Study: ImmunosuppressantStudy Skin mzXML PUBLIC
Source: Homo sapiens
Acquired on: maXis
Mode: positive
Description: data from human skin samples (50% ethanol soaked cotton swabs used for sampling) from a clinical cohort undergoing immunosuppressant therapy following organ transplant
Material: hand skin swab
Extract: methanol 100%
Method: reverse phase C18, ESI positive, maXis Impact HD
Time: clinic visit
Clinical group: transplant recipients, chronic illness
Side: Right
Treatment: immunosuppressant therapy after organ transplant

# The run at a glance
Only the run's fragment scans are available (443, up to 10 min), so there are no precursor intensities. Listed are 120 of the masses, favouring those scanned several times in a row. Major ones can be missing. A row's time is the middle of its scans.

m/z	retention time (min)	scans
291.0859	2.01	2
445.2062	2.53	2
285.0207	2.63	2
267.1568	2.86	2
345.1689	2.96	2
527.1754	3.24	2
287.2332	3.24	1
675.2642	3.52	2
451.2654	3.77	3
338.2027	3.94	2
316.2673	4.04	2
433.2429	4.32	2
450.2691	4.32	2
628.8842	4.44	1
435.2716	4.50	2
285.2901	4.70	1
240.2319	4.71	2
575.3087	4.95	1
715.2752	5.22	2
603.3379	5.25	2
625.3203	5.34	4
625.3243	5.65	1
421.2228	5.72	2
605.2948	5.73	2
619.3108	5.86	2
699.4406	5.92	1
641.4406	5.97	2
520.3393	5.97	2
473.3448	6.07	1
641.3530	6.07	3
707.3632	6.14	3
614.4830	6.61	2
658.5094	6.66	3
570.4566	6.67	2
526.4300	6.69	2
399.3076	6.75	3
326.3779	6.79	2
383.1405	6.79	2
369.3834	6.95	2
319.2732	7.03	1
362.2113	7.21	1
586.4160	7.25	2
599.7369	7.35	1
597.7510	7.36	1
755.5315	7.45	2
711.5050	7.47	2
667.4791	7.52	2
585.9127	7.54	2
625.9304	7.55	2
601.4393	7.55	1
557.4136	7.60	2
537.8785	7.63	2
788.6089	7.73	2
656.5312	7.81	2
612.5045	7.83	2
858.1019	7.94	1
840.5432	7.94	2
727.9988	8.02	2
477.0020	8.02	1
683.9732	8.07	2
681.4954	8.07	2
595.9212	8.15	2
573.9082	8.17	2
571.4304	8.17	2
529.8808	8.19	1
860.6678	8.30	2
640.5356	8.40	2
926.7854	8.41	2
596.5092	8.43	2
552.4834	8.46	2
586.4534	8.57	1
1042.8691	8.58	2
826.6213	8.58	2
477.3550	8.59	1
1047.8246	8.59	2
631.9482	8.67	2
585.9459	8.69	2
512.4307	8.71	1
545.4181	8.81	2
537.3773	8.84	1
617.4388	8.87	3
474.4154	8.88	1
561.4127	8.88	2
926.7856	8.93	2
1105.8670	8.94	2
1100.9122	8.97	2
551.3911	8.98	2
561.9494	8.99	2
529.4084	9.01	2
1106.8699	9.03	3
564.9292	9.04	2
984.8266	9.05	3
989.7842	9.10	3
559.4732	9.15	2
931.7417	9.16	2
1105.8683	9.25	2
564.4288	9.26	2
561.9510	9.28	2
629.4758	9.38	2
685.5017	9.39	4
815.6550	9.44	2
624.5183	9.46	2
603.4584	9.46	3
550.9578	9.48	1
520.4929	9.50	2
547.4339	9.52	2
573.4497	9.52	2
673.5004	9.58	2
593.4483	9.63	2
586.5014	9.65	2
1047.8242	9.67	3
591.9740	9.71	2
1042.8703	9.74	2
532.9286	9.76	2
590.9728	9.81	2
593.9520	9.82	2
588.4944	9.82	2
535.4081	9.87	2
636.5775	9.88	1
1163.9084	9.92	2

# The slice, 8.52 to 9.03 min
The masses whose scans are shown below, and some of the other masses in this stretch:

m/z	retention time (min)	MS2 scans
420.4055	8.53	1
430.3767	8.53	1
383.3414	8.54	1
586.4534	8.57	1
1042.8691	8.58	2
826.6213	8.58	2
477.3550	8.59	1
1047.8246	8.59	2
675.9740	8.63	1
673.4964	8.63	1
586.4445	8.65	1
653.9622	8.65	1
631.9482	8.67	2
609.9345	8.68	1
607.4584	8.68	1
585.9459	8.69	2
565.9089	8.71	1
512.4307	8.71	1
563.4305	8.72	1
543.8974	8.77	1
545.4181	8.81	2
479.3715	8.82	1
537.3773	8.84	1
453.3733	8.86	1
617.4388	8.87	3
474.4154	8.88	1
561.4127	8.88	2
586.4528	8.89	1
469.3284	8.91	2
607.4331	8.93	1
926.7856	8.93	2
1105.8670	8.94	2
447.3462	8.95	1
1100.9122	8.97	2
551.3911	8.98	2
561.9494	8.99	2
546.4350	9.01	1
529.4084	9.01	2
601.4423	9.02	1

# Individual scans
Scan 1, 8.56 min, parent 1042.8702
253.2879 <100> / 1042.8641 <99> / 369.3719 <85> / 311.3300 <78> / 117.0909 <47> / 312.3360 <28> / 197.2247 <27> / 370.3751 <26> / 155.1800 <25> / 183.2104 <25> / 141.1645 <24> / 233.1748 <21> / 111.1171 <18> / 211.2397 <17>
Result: Ion C57H120NO14+, likely [M+NH4]+ of C57H116O14; structure open.
Fragment ions: 1042.8641 = precursor; 369.3719 = C24H49O2+; 311.3300 = C21H43O+; 253.2879 = C18H37+; 233.1748 = C12H25O4+; 183.2104 = C13H27+; 155.1800 = C11H23+; 141.1645 = C10H21+; 117.0909 = C6H13O2+; 111.1171 = C8H15+
Candidates for C57H116O14 [M+NH4]+, with the chance of each: 0.13 CCCCCCCCCCCCCCCCCCOCC(C)OCC(C)OCC(C)OCC(C)OCC(C)OCC(C)OCC(C)OCC(C)OCC(C)OCC(C)OCC(C)OCC(C)OCC(C)O (in silico); 0.03 CCCCCCCCCCCCCCCCCCOC(C)COC(C)COC(C)COC(C)COC(C)COC(C)COC(C)COC(C)COC(C)COC(C)COC(C)COC(C)COC(C)CO (in silico); 0.84 none of these

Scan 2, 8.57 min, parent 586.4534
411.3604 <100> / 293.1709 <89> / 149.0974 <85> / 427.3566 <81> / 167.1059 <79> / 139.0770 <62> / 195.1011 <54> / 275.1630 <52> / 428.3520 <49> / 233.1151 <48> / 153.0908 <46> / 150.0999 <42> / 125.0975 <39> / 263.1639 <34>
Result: Formula: undetermined. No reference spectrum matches.

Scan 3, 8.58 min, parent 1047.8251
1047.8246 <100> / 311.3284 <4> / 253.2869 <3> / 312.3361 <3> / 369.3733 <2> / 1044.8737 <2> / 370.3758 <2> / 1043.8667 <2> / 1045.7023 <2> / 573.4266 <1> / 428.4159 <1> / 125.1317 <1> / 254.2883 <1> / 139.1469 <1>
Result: Appears at about the same time as scan 1, and together they fit one molecule, C57H116O14, as [M+NH4]+ there and [M+Na]+ here. That would make the ion C57H116NaO14+.

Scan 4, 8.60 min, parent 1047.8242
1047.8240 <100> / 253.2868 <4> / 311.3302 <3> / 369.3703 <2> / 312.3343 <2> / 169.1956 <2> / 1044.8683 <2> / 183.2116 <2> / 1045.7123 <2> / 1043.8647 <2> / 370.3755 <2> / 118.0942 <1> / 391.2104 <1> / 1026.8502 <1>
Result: Comes out with scan 1, and the two masses fit one molecule, C57H116O14, as [M+NH4]+ there and [M+Na]+ here. So this ion is probably C57H116NaO14+.

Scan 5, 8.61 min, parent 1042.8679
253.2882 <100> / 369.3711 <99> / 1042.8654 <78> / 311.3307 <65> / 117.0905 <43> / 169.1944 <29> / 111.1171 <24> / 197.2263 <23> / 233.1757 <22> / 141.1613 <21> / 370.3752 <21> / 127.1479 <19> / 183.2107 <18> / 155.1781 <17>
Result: Ion C57H120NO14+, likely [M+NH4]+ of C57H116O14; structure open.
Fragment ions: 1042.8654 = precursor; 369.3711 = C24H49O2+; 311.3307 = C21H43O+; 253.2882 = C18H37+; 233.1757 = C12H25O4+; 197.2263 = C14H29+; 183.2107 = C13H27+; 169.1944 = C12H25+; 127.1479 = C9H19+; 117.0905 = C6H13O2+; 111.1171 = C8H15+
Candidates for C57H116O14 [M+NH4]+, with the chance of each: 0.13 CCCCCCCCCCCCCCCCCCOCC(C)OCC(C)OCC(C)OCC(C)OCC(C)OCC(C)OCC(C)OCC(C)OCC(C)OCC(C)OCC(C)OCC(C)OCC(C)O (in silico); 0.03 CCCCCCCCCCCCCCCCCCOC(C)COC(C)COC(C)COC(C)COC(C)COC(C)COC(C)COC(C)COC(C)COC(C)COC(C)COC(C)COC(C)CO (in silico); 0.84 none of these

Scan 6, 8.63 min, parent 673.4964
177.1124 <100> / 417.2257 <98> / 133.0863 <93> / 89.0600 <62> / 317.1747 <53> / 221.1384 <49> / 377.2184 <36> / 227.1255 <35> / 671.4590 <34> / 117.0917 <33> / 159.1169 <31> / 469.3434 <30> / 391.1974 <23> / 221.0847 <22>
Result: By mass alone: 159.1169 C12H15+, 117.0917 C6H13O2+, 89.0600 C4H9O2+. Formula: undetermined. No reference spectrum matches.

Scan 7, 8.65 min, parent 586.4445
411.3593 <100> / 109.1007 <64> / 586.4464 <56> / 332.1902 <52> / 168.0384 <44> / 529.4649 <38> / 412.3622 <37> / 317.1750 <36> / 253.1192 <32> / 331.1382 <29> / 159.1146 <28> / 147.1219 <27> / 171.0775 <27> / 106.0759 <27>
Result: By mass alone: 109.1007 C8H13+. Formula: undetermined. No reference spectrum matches.

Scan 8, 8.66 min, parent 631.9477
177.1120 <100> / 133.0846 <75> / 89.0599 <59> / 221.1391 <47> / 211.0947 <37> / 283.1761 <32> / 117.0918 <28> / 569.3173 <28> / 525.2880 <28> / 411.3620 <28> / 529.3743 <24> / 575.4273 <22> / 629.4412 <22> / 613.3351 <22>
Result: By mass alone: 117.0918 C6H13O2+, 89.0599 C4H9O2+. Formula: undetermined. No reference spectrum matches.

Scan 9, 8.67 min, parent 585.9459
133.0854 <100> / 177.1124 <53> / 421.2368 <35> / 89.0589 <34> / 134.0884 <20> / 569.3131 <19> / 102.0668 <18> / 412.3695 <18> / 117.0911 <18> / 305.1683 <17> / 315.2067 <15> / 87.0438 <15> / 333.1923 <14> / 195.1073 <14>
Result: By mass alone: 89.0589 C4H9O2+, 87.0438 C4H7O2+. Formula: undetermined. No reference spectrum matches.

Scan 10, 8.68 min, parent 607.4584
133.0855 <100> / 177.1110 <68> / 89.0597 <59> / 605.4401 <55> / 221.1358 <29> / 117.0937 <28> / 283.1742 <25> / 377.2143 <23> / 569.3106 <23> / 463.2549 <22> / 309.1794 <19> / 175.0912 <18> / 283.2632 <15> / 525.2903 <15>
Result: Best ion formula, uncertain: C36H63O7+.

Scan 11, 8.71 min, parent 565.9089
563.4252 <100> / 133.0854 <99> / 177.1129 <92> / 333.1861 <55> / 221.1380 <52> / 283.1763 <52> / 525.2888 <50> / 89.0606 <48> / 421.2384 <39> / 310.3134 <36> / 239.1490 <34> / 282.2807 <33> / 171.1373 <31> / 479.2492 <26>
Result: By mass alone: 89.0606 C4H9O2+. Formula: undetermined. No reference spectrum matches.

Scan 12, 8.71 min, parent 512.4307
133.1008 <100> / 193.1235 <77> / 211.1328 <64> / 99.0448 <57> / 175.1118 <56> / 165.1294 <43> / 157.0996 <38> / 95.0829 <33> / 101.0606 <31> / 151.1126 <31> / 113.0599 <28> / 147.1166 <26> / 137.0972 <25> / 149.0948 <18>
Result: Ion C30H58NO5+, likely [M+NH4]+ of C30H54O5; structure open.
Fragment ions: 211.1328 = C12H19O3+; 193.1235 = C12H17O2+; 175.1118 = C12H15O+; 151.1126 = C10H15O+; 147.1166 = C11H15+; 137.0972 = C9H13O+; 113.0599 = C6H9O2+; 101.0606 = C5H9O2+; 99.0448 = C5H7O2+

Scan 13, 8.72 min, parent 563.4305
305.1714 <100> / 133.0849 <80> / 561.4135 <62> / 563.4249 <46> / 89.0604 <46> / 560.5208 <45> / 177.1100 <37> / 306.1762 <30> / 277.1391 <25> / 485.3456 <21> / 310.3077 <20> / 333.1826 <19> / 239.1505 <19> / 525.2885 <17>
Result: Best ion formula, uncertain: C34H59O6+. This scan alone may not settle the call. Some main peaks are unassigned, so the spectrum may be mixed.

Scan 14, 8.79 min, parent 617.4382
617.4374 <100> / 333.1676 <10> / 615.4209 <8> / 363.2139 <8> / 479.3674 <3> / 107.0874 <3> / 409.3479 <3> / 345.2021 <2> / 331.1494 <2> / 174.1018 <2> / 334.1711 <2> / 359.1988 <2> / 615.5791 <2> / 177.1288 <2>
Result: Formula: undetermined. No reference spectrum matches.

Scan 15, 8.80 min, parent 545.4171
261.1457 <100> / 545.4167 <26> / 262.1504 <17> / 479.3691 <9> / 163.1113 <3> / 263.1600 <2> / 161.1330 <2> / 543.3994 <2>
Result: Best ion formula, uncertain: C32H58NaO5+.
Fragment ions: 545.4167 = precursor; 479.3691 = C27H52NaO5+ (C5H6 lost); 261.1457 = C14H22NaO3+

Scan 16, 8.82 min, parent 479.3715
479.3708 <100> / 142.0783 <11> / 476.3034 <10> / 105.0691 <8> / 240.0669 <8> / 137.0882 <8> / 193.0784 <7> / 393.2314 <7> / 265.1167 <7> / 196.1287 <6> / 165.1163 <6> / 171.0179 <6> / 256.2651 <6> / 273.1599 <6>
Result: Ion formula C27H52NaO5+; adduct and structure open. This ion alone may not settle the call.

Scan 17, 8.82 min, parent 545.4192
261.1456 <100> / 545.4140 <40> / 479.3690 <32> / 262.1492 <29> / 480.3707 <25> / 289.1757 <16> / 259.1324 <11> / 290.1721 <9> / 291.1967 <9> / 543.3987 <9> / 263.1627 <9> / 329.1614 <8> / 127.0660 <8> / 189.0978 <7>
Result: Best ion formula, uncertain: C32H58NaO5+. This scan alone may not settle the call.
Fragment ions: 545.4140 = precursor; 479.3690 = C27H52NaO5+ (C5H6 lost); 291.1967 = C18H27O3+; 289.1757 = C16H26NaO3+; 261.1456 = C14H22NaO3+

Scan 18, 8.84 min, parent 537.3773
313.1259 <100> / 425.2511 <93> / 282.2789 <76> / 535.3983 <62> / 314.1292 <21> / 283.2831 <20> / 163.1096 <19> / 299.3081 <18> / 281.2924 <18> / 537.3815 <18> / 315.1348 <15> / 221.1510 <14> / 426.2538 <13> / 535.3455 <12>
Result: Ion C29H54NaO7+, likely [M+Na]+ of C29H54O7; structure open.

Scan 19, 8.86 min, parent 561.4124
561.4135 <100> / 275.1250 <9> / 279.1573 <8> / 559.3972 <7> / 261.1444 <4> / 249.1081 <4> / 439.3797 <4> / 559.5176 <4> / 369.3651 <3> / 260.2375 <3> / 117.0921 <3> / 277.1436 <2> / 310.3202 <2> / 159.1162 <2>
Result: Best ion formula, uncertain: C32H58NaO6+. This ion alone may not settle the call.

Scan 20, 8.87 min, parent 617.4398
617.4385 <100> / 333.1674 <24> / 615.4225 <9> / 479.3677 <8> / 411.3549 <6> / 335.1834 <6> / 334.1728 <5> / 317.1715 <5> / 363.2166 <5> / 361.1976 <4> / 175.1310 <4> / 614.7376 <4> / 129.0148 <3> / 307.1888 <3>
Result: Formula: undetermined. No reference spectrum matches.

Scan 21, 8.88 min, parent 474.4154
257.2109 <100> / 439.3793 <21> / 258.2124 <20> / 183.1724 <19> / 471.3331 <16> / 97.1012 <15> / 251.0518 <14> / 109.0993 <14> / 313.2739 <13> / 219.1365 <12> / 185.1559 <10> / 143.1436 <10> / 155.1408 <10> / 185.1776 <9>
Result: diacylglycerol; DG 12:0_12:0; C27H52O5; [M+NH4]+.
Fragment ions: 439.3793 = C27H51O4+ (H2O + NH3 lost); 313.2739 = C19H37O3+; 257.2109 = C15H29O3+; 143.1436 = C9H19O+; 97.1012 = C7H13+

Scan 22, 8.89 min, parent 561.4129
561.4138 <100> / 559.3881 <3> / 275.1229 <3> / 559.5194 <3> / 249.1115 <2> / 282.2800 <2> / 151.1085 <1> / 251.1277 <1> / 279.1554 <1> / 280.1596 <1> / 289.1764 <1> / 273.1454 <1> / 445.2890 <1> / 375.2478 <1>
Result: Best ion formula, uncertain: C32H58NaO6+. This ion alone may not settle the call.

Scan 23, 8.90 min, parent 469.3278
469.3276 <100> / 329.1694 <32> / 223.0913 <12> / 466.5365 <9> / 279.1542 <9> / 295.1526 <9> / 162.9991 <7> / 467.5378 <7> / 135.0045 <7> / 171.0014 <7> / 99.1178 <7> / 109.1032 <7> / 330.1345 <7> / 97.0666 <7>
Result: Best ion formula, uncertain: C28H46NaO4+.

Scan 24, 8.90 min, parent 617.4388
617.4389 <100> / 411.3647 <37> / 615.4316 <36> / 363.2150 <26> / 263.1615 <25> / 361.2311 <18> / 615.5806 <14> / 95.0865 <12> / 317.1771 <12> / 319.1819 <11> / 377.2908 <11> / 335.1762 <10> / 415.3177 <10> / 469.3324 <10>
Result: By mass alone: 95.0865 C7H11+. Formula: undetermined. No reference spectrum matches.

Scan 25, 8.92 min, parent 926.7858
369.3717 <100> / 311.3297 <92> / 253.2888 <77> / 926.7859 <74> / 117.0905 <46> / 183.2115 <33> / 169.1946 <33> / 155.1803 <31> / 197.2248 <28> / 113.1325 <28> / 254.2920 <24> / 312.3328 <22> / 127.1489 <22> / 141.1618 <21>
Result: Best ion formula, uncertain: C51H108NO12+.
Fragment ions: 926.7859 = precursor; 369.3717 = C24H49O2+; 311.3297 = C21H43O+; 253.2888 = C18H37+; 183.2115 = C13H27+; 169.1946 = C12H25+; 155.1803 = C11H23+; 127.1489 = C9H19+; 117.0905 = C6H13O2+; 113.1325 = C8H17+
Candidates for C51H104O12 [M+NH4]+, with the chance of each: 0.13 CCCCCCCCCCCCCCCCCCOCC(C)OCC(C)OCC(C)OCC(C)OCC(C)OCC(C)OCC(C)OCC(C)OCC(C)OCC(C)OCC(C)O (in silico); 0.87 none of these

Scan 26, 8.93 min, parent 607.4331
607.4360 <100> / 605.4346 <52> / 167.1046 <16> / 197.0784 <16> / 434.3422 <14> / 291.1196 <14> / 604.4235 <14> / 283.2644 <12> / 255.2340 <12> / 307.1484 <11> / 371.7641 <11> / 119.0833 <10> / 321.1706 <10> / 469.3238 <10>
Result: Best ion formula, uncertain: C37H60NaO5+. This ion alone may not settle the call.

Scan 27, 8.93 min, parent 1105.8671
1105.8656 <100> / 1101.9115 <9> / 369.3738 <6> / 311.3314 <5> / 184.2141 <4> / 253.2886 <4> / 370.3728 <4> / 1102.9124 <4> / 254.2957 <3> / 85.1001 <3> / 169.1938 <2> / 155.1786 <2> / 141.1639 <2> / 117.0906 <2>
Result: Best ion formula, uncertain: C60H122NaO15+. This ion alone may not settle the call.

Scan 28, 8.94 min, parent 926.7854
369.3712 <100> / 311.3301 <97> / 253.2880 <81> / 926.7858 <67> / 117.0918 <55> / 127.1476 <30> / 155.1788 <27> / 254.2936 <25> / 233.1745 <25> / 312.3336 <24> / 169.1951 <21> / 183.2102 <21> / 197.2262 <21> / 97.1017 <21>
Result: Best ion formula, uncertain: C51H108NO12+.
Fragment ions: 926.7858 = precursor; 369.3712 = C24H49O2+; 311.3301 = C21H43O+; 253.2880 = C18H37+; 233.1745 = C12H25O4+; 197.2262 = C14H29+; 183.2102 = C13H27+; 169.1951 = C12H25+; 155.1788 = C11H23+; 127.1476 = C9H19+; 117.0918 = C6H13O2+; 97.1017 = C7H13+
Candidates for C51H104O12 [M+NH4]+, with the chance of each: 0.13 CCCCCCCCCCCCCCCCCCOCC(C)OCC(C)OCC(C)OCC(C)OCC(C)OCC(C)OCC(C)OCC(C)OCC(C)OCC(C)OCC(C)O (in silico); 0.87 none of these

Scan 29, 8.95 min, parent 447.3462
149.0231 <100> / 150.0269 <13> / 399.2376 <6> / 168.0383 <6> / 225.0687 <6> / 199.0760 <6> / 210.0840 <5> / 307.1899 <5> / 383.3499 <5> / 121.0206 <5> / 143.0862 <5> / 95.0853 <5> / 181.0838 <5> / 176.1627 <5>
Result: Ion C28H47O4+, likely [M+H]+ of C28H46O4; structure open. Class: Benzene and substituted derivatives.
Fragment ions: 307.1899 = C18H27O4+; 199.0760 = C13H11O2+; 149.0231 = C8H5O3+; 143.0862 = C11H11+; 95.0853 = C7H11+
Candidates for C28H46O4 [M+H]+, with the chance of each: 0.06 CC(CCC(=O)OCC=CCO)C1CCC2C3CCC4CC(O)CCC4(C)C3CCC12C; 0.04 bis(2-propylheptyl) benzene-1,2-dicarboxylate, CCCCCC(CCC)COC(=O)c1ccccc1C(=O)OCC(CCC)CCCCC; 0.90 none of these

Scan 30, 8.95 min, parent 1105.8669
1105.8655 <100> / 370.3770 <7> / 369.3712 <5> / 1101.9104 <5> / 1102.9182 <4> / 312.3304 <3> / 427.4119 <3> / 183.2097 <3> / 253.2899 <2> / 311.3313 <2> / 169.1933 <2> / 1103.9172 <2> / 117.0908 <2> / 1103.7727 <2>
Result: Best ion formula, uncertain: C60H122NaO15+. This ion alone may not settle the call.

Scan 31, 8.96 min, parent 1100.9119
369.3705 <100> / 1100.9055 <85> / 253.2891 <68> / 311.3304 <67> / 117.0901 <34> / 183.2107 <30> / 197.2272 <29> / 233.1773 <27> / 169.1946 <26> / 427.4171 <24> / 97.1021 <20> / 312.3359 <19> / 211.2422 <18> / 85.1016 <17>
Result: Best ion formula, uncertain: C60H126NO15+.
Fragment ions: 1100.9055 = precursor; 369.3705 = C24H49O2+; 311.3304 = C21H43O+; 253.2891 = C18H37+; 233.1773 = C15H23NO+•; 211.2422 = C15H31+; 197.2272 = C14H29+; 183.2107 = C13H27+; 169.1946 = C12H25+; 117.0901 = C6H13O2+; 97.1021 = C7H13+; 85.1016 = C6H13+

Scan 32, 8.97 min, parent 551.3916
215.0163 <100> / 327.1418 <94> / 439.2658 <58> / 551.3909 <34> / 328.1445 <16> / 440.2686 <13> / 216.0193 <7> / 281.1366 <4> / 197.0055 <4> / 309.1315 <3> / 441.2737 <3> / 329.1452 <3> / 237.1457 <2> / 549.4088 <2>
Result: Ion C30H56NaO7+, likely [M+Na]+ of C30H56O7; structure open.
Fragment ions: 551.3909 = precursor; 439.2658 = C22H40NaO7+; 327.1418 = C14H24NaO7+; 215.0163 = C6H8NaO7+
Candidates for C30H56O7 [M+Na]+, with the chance of each: 0.10 tris(2-ethylhexyl) 2-hydroxypropane-1,2,3-tricarboxylate, CCCCC(CC)COC(=O)CC(O)(CC(=O)OCC(CC)CCCC)C(=O)OCC(CC)CCCC; 0.07 trioctan-3-yl 2-hydroxypropane-1,2,3-tricarboxylate, CCCCCC(CC)OC(=O)CC(O)(CC(=O)OC(CC)CCCCC)C(=O)OC(CC)CCCCC; 0.06 CC(C)(C)CC(C)(C)OC(=O)CC(O)(CC(=O)OC(C)(C)CC(C)(C)C)C(=O)OC(C)(C)CC(C)(C)C; 0.05 trioctan-4-yl 2-hydroxypropane-1,2,3-tricarboxylate, CCCCC(CCC)OC(=O)CC(O)(CC(=O)OC(CCC)CCCC)C(=O)OC(CCC)CCCC; 0.04 trioctan-2-yl 2-hydroxypropane-1,2,3-tricarboxylate, CCCCCCC(C)OC(=O)CC(O)(CC(=O)OC(C)CCCCCC)C(=O)OC(C)CCCCCC; 0.68 none of these

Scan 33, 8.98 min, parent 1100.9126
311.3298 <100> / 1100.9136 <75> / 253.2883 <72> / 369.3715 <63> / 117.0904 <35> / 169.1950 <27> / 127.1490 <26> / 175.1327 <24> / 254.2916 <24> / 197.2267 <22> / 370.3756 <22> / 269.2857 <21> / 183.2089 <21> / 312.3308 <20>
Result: Ion C60H126NO15+, likely [M+NH4]+ of C60H122O15; structure open.
Fragment ions: 1100.9136 = precursor; 369.3715 = C24H49O2+; 311.3298 = C21H43O+; 269.2857 = C18H37O+; 253.2883 = C18H37+; 197.2267 = C14H29+; 175.1327 = C9H19O3+; 169.1950 = C12H25+; 127.1490 = C9H19+; 117.0904 = C6H13O2+
Candidates for C60H122O15 [M+NH4]+, with the chance of each: 0.13 CCCCCCCCCCCCCCCCCCOCC(C)OCC(C)OCC(C)OCC(C)OCC(C)OCC(C)OCC(C)OCC(C)OCC(C)OCC(C)OCC(C)OCC(C)OCC(C)OCC(C)O (in silico); 0.04 CCCCCCCCCCCCCCCCCCOC(C)COC(C)COC(C)COC(C)COC(C)COC(C)COC(C)COC(C)COC(C)COC(C)COC(C)COC(C)COC(C)COC(C)CO (in silico); 0.83 none of these

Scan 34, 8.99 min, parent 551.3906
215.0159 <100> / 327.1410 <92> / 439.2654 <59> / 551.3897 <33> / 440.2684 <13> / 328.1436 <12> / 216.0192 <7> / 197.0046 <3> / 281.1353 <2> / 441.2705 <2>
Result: Ion C30H56NaO7+, likely [M+Na]+ of C30H56O7; structure open.
Fragment ions: 551.3897 = precursor; 439.2654 = C22H40NaO7+; 327.1410 = C14H24NaO7+; 215.0159 = C6H8NaO7+
Candidates for C30H56O7 [M+Na]+, with the chance of each: 0.10 tris(2-ethylhexyl) 2-hydroxypropane-1,2,3-tricarboxylate, CCCCC(CC)COC(=O)CC(O)(CC(=O)OCC(CC)CCCC)C(=O)OCC(CC)CCCC; 0.07 trioctan-3-yl 2-hydroxypropane-1,2,3-tricarboxylate, CCCCCC(CC)OC(=O)CC(O)(CC(=O)OC(CC)CCCCC)C(=O)OC(CC)CCCCC; 0.06 CC(C)(C)CC(C)(C)OC(=O)CC(O)(CC(=O)OC(C)(C)CC(C)(C)C)C(=O)OC(C)(C)CC(C)(C)C; 0.05 trioctan-4-yl 2-hydroxypropane-1,2,3-tricarboxylate, CCCCC(CCC)OC(=O)CC(O)(CC(=O)OC(CCC)CCCC)C(=O)OC(CCC)CCCC; 0.04 trioctan-2-yl 2-hydroxypropane-1,2,3-tricarboxylate, CCCCCCC(C)OC(=O)CC(O)(CC(=O)OC(C)CCCCCC)C(=O)OC(C)CCCCCC; 0.68 none of these

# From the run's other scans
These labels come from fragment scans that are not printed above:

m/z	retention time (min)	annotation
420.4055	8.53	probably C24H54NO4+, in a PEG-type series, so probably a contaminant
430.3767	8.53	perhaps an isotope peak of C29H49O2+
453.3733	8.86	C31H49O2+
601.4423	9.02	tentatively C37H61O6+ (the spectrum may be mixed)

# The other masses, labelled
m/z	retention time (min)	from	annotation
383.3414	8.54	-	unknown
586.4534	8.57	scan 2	unknown
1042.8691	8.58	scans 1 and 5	probably C57H116O14 [M+NH4]+
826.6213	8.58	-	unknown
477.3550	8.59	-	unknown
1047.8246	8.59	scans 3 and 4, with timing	probably [M+Na]+ of the molecule that gives 1042.8691 (C57H116O14)
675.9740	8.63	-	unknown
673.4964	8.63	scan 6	unknown
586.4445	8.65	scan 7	unknown
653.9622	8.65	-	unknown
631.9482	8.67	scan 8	unknown
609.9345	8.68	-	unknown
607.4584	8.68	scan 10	tentatively C36H63O7+
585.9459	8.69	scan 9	unknown
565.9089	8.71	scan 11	unknown
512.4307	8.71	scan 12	probably C30H54O5 [M+NH4]+
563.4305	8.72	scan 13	tentatively C34H59O6+ (the spectrum may be mixed)
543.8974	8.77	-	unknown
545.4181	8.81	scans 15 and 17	tentatively C32H58NaO5+
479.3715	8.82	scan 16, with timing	probably [M+Na]+ of the molecule that gives 474.4154 (DG 12:0_12:0)
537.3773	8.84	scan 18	probably C29H54O7 [M+Na]+
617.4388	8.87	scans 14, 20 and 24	unknown
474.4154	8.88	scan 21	DG 12:0_12:0, C27H52O5 [M+NH4]+
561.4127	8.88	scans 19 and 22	tentatively C32H58NaO6+
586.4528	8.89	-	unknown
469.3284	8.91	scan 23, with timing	probably [M+Na]+ of the molecule that gives 447.3462 (C28H46O4)
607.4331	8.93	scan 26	tentatively C37H60NaO5+
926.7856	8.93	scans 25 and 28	tentatively C51H108NO12+
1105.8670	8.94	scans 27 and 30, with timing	probably [M+Na]+ of the molecule that gives 1100.9122 (C60H122O15)
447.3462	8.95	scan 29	probably C28H46O4 [M+H]+
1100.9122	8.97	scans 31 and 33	probably C60H122O15 [M+NH4]+
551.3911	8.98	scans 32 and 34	probably C30H56O7 [M+Na]+
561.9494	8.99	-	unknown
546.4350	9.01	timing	probably [M+NH4]+ of the molecule that gives 551.3911 (C30H56O7)
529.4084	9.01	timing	probably [M+H]+ of the molecule that gives 551.3911 (C30H56O7)

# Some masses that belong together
- At 8.58 min, 2 masses probably come from one molecule, C57H116O14: 1042.8691 [M+NH4]+ and 1047.8246 [M+Na]+.
- At 8.88 min, 2 masses probably come from one molecule, DG 12:0_12:0 (C27H52O5): 474.4154 [M+NH4]+ and 479.3715 [M+Na]+.
- At 8.95 min, 2 masses probably come from one molecule, C28H46O4: 447.3462 [M+H]+ and 469.3284 [M+Na]+.
- At 8.97 min, 2 masses probably come from one molecule, C60H122O15: 1100.9122 [M+NH4]+ and 1105.8670 [M+Na]+.
- At 8.98 min, 3 masses probably come from one molecule, C30H56O7: 551.3911 [M+Na]+, 529.4084 [M+H]+ and 546.4350 [M+NH4]+.